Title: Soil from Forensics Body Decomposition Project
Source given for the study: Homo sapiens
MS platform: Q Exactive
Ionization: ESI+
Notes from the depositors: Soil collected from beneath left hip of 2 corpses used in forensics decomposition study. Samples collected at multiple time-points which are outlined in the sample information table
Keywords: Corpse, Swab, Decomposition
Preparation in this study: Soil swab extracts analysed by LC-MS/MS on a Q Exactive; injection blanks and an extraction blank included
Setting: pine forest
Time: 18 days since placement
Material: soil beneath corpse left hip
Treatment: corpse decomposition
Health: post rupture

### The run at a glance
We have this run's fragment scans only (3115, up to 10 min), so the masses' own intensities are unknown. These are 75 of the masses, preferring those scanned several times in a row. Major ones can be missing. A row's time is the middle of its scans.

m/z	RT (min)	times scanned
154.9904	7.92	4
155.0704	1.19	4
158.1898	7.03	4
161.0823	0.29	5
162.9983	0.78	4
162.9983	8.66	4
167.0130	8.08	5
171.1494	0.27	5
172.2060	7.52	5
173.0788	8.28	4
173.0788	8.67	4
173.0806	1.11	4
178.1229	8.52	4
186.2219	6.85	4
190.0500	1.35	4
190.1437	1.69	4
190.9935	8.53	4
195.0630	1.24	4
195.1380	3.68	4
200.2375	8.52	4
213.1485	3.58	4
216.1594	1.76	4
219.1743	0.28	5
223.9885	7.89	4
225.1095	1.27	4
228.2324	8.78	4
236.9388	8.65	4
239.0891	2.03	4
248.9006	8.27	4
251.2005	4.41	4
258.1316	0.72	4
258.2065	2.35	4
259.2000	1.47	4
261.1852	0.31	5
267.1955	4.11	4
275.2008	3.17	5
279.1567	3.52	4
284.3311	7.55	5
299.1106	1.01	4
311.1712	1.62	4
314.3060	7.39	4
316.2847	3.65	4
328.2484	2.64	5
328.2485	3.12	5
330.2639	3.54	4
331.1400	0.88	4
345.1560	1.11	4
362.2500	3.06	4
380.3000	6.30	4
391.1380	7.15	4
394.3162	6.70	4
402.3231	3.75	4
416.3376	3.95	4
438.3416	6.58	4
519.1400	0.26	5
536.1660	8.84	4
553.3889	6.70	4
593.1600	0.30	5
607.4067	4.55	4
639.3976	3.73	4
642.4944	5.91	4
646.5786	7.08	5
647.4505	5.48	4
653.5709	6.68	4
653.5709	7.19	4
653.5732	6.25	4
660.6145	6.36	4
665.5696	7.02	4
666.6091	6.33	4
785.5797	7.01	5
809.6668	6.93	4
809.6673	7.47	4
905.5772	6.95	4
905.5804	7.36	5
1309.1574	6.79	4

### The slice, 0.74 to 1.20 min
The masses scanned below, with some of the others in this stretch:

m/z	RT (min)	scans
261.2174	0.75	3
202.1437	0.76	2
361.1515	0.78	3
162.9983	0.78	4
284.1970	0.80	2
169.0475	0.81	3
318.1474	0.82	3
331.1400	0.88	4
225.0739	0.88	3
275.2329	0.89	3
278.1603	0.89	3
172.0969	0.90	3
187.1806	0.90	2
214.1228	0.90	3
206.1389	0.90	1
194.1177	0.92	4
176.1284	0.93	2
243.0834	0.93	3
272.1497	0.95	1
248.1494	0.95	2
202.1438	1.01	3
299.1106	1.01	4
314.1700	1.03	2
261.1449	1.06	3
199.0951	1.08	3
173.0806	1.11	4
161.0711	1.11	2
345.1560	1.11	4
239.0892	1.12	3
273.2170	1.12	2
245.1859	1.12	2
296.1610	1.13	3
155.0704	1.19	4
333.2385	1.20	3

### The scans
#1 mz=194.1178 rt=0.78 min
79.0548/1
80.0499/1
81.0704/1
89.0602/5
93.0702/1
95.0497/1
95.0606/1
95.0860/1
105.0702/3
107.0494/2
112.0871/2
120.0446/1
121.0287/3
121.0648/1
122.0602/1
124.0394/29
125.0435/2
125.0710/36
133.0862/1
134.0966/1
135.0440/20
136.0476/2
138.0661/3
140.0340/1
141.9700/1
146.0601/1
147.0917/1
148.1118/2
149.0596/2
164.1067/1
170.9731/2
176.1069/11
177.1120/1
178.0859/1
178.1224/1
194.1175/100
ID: C11H16NO2+; most likely C11H15NO2 as [M+H]+. No structure assigned. Class: Pyridines and derivatives.
Annotated peaks:
- m/z 194.1175 C11H16NO2+ (precursor)
- m/z 176.1069 C11H14NO+ loss of H2O
- m/z 149.0596 C9H9O2+ loss of C2H7N
- m/z 148.1118 C10H14N+ loss of CH2O2
- m/z 135.0440 C8H7O2+ loss of C3H9N
- m/z 124.0394 C6H6NO2+ loss of C5H10
- m/z 121.0287 C7H5O2+ loss of C4H11N
- m/z 107.0494 C7H7O+ loss of C4H9NO
- m/z 105.0702 C8H9+ loss of C3H7NO2

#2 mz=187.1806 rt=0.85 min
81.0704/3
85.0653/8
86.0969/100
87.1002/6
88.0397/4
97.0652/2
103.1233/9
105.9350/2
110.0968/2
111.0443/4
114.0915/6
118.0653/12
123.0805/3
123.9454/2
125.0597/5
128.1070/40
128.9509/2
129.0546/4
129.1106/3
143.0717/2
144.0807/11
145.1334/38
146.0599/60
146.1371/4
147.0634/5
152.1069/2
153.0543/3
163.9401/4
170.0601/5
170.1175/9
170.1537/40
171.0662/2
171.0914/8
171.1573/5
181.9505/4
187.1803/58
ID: C10H23N2O+; most likely C10H22N2O as [M+H]+. No structure assigned.
Annotated peaks:
- m/z 187.1803 C10H23N2O+ (precursor)
- m/z 170.1537 C10H20NO+ loss of NH3
- m/z 145.1334 C7H17N2O+ loss of C3H6
- m/z 128.1070 C7H14NO+ loss of C3H9N
- m/z 114.0915 C6H12NO+ loss of C4H11N
- m/z 103.1233 C5H15N2+ loss of C5H8O
- m/z 86.0969 C5H12N+
- m/z 85.0653 C5H9O+

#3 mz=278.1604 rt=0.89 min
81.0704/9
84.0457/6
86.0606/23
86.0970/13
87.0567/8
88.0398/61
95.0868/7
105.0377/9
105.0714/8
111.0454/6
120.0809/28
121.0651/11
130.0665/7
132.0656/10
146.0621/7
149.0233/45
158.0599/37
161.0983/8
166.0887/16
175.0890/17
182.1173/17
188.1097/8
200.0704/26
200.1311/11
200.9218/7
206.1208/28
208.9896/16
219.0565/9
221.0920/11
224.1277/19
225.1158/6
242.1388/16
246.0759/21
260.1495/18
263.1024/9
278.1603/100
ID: Losses from the precursor: H2O to 260.1495, 2 H2O to 242.1388. Small ions: 132.0656 C5H10NO3+, 88.0398 C3H6NO2+, 86.0970 C5H12N+, 86.0606 C4H8NO+, 81.0704 C6H9+. Possible markers: 86.0970 (leucine or isoleucine immonium). Formula: undetermined. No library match.

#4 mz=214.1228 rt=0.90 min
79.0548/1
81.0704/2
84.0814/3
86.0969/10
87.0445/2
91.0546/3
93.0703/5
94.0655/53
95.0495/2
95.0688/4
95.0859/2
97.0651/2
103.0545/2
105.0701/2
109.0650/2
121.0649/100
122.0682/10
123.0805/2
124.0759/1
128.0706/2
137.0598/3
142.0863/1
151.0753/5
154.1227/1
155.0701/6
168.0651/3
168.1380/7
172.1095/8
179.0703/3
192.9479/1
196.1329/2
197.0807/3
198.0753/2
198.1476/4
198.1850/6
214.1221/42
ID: C14H16NO+; most likely C14H15NO as [M+H]+. No structure assigned.
Annotated peaks:
- m/z 214.1221 C14H16NO+ (precursor)
- m/z 121.0649 C8H9O+ loss of C6H7N
- m/z 94.0655 C6H8N+
- m/z 93.0703 C7H9+

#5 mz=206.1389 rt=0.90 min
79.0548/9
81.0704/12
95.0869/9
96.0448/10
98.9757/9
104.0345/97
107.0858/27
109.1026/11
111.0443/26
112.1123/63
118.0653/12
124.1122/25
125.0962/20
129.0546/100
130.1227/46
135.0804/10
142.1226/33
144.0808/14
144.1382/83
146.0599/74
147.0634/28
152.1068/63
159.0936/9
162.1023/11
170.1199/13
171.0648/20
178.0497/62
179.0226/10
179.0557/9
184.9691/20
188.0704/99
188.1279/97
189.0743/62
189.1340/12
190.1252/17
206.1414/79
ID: Losses from the precursor: H2O to 188.1279, 3 H2O to 152.1068, CH2O2 + H2O to 142.1226. Small ions: 162.1023 C9H12N3+, 130.1227 C7H16NO+, 112.1123 C7H14N+, 104.0345 C3H6NO3+. Formula: undetermined. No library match.

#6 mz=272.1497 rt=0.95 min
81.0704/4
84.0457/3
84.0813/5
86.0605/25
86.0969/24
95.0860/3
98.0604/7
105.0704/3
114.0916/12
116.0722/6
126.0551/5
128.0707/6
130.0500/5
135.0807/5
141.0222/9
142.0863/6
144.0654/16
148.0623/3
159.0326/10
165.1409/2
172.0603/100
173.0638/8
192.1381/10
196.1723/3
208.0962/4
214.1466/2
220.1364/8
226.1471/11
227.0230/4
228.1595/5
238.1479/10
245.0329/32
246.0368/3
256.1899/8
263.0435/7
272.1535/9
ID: Small ions: 144.0654 C6H10NO3+, 142.0863 C7H12NO2+, 128.0707 C6H10NO2+, 114.0916 C6H12NO+, 98.0604 C5H8NO+, 86.0969 C5H12N+, 86.0605 C4H8NO+, 84.0813 C5H10N+. Possible markers: 86.0969 (leucine or isoleucine immonium). Formula: undetermined. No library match.

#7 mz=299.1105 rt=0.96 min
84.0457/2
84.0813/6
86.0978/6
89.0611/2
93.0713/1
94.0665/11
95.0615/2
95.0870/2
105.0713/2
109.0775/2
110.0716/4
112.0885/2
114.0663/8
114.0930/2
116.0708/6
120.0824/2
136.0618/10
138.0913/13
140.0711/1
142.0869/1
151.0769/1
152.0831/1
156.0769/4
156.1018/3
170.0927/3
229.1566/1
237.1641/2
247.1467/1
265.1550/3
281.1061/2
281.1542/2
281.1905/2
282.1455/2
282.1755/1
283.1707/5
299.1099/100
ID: Small ions: 170.0927 C7H12N3O2+, 156.0769 C6H10N3O2+, 142.0869 C7H12NO2+, 140.0711 C7H10NO2+, 136.0618 C5H6N5+, 116.0708 C5H10NO2+, 114.0663 C4H8N3O+, 110.0716 C5H8N3+, 84.0813 C5H10N+. Possible markers: 136.0618 (protonated adenine), 110.0716 (histidine immonium), 84.0813 (lysine or pipecolate immonium). Formula: undetermined. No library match.

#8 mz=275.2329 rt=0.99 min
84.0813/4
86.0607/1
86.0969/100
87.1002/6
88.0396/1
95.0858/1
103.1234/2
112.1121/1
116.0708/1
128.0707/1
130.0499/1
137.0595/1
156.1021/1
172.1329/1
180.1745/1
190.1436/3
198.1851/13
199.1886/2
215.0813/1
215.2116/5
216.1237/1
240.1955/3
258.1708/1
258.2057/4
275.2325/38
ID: C14H31N2O3+; most likely C14H30N2O3 as [M+H]+. No structure assigned.
Annotated peaks:
- m/z 275.2325 C14H31N2O3+ (precursor)
- m/z 215.2116 C12H27N2O+ loss of C2H4O2
- m/z 198.1851 C12H24NO+ loss of C2H7NO2
- m/z 86.0969 C5H12N+

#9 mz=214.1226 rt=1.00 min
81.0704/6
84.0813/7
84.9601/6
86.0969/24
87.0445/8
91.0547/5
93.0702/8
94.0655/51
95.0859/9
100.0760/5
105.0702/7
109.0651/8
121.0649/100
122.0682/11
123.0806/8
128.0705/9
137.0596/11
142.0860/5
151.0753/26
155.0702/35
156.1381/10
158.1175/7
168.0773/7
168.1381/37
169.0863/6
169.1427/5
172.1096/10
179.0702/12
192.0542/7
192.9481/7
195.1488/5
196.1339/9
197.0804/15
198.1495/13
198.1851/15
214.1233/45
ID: C14H16NO+; most likely C14H15NO as [M+H]+. No structure assigned.

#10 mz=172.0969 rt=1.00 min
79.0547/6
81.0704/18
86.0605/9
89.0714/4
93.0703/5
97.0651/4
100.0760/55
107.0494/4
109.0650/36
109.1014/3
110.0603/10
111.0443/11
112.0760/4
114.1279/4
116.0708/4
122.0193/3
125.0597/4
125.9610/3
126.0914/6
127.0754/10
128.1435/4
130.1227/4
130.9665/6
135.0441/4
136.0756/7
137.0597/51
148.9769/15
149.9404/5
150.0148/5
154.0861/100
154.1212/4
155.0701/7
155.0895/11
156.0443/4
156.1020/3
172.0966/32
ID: Ion formula C8H14NO3+; adduct and structure open.
Annotated peaks:
- m/z 172.0966 C8H14NO3+ (precursor)
- m/z 155.0701 C8H11O3+ loss of NH3
- m/z 154.0861 C8H12NO2+ loss of H2O
- m/z 137.0597 C8H9O2+ loss of H2O + NH3
- m/z 127.0754 C7H11O2+ loss of CH3NO
- m/z 111.0443 C6H7O2+ loss of C2H7NO
- m/z 109.0650 C7H9O+ loss of CH5NO2
- m/z 97.0651 C6H9O+ loss of C2H5NO2
- m/z 93.0703 C7H9+ loss of CH5NO3
- m/z 81.0704 C6H9+ loss of C2H5NO3
- m/z 79.0547 C6H7+ loss of C2H7NO3

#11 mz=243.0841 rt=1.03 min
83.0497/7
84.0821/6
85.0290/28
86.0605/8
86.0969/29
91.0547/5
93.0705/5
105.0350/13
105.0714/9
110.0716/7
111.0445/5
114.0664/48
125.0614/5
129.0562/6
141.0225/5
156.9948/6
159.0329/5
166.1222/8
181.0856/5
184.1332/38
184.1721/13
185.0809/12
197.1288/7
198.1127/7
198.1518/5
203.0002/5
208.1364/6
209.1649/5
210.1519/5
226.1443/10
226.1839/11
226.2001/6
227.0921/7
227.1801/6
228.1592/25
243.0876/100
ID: Small ions: 114.0664 C4H8N3O+, 110.0716 C5H8N3+, 93.0705 C7H9+, 91.0547 C7H7+, 86.0605 C4H8NO+, 85.0290 C4H5O2+, 83.0497 C5H7O+. Formula: undetermined. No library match.

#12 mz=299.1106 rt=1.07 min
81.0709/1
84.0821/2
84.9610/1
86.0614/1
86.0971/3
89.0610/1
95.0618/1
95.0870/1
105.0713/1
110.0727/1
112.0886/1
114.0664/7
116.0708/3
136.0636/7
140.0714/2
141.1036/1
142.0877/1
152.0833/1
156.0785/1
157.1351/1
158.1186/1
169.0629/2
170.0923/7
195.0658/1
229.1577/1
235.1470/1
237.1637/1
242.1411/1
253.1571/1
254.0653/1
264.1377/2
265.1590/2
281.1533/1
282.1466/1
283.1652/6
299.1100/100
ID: Small ions: 170.0923 C7H12N3O2+, 140.0714 C7H10NO2+, 116.0708 C5H10NO2+, 114.0664 C4H8N3O+, 86.0971 C5H12N+. Possible markers: 86.0971 (leucine or isoleucine immonium). Formula: undetermined. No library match.

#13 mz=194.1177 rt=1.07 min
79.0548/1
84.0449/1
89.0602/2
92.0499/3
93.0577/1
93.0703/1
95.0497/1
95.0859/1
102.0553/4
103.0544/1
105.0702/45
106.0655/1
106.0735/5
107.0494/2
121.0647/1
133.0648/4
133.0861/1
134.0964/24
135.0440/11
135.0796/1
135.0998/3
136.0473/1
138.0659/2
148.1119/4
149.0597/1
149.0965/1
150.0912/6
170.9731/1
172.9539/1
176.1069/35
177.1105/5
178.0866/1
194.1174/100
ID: C11H16NO2+; most likely C11H15NO2 as [M+H]+. No structure assigned.
Annotated peaks:
- m/z 194.1174 C11H16NO2+ (precursor)
- m/z 176.1069 C11H14NO+ loss of H2O
- m/z 150.0912 C9H12NO+ loss of C2H4O
- m/z 148.1119 C10H14N+ loss of CH2O2
- m/z 135.0440 C8H7O2+ loss of C3H9N
- m/z 134.0964 C9H12N+ loss of C2H4O2
- m/z 133.0648 C9H9O+ loss of C2H7NO
- m/z 105.0702 C8H9+ loss of C3H7NO2
- m/z 102.0553 C4H8NO2+ loss of C7H8
- m/z 92.0499 C6H6N+

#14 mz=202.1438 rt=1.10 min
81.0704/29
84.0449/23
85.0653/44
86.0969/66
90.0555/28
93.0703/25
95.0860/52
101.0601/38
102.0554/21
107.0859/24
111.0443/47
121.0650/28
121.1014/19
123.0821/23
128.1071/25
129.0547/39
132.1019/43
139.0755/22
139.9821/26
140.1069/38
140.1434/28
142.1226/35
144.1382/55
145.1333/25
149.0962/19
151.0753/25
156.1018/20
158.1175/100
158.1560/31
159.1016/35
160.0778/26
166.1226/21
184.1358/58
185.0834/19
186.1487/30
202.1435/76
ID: C10H20NO3+; most likely C10H19NO3 as [M+H]+. No structure assigned.
Annotated peaks:
- m/z 202.1435 C10H20NO3+ (precursor)
- m/z 166.1226 C10H16NO+ loss of 2 H2O
- m/z 159.1016 C8H15O3+ loss of C2H5N
- m/z 158.1175 C8H16NO2+ loss of C2H4O
- m/z 156.1018 C8H14NO2+ loss of C2H6O
- m/z 149.0962 C10H13O+ loss of 2 H2O + NH3
- m/z 144.1382 C8H18NO+ loss of C2H2O2
- m/z 142.1226 C8H16NO+ loss of C2H4O2
- m/z 140.1434 C9H18N+ loss of CH2O3
- m/z 140.1069 C8H14NO+ loss of C2H6O2
- m/z 139.0755 C8H11O2+
- m/z 132.1019 C6H14NO2+ loss of C4H6O
- m/z 129.0547 C6H9O3+ loss of C4H11N
- m/z 128.1071 C7H14NO+ loss of C3H6O2
- m/z 121.0650 C8H9O+
- m/z 111.0443 C6H7O2+
- m/z 107.0859 C8H11+
- m/z 102.0554 C4H8NO2+
- m/z 101.0601 C5H9O2+
- m/z 95.0860 C7H11+
- m/z 93.0703 C7H9+
- m/z 90.0555 C3H8NO2+
- m/z 86.0969 C5H12N+
- m/z 85.0653 C5H9O+
- m/z 84.0449 C4H6NO+
- m/z 81.0704 C6H9+

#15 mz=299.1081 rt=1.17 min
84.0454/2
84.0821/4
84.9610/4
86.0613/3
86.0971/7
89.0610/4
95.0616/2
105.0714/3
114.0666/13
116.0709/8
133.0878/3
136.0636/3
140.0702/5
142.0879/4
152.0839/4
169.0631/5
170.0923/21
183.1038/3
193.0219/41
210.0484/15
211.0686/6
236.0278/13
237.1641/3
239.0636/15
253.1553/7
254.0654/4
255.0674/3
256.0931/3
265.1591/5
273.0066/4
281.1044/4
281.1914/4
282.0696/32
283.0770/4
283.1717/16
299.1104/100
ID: Small ions: 170.0923 C7H12N3O2+, 116.0709 C5H10NO2+, 114.0666 C4H8N3O+, 86.0971 C5H12N+. Possible markers: 86.0971 (leucine or isoleucine immonium). Formula: undetermined. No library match.

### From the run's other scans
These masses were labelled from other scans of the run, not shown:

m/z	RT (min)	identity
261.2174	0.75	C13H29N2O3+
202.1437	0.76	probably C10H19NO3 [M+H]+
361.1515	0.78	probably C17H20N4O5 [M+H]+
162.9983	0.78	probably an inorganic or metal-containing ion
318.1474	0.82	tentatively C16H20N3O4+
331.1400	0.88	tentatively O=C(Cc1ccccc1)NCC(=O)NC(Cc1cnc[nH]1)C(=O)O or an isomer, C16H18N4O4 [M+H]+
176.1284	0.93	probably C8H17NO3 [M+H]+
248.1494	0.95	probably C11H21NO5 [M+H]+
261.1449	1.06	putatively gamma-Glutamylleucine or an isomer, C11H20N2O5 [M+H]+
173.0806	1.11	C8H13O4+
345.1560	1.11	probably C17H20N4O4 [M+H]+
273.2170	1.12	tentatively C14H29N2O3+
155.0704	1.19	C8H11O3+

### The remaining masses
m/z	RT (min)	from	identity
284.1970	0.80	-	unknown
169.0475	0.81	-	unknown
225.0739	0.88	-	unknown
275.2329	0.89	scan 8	probably C14H30N2O3 [M+H]+
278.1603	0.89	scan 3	unknown
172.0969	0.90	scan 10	C8H14NO3+
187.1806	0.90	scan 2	probably C10H22N2O [M+H]+
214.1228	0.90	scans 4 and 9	probably C14H15NO [M+H]+
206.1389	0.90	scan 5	unknown
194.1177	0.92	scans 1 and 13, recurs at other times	probably C11H15NO2 [M+H]+ (perhaps background, or a peak's tail)
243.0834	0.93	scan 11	unknown
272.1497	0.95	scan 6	unknown
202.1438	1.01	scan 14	probably C10H19NO3 [M+H]+
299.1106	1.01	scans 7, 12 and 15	unknown
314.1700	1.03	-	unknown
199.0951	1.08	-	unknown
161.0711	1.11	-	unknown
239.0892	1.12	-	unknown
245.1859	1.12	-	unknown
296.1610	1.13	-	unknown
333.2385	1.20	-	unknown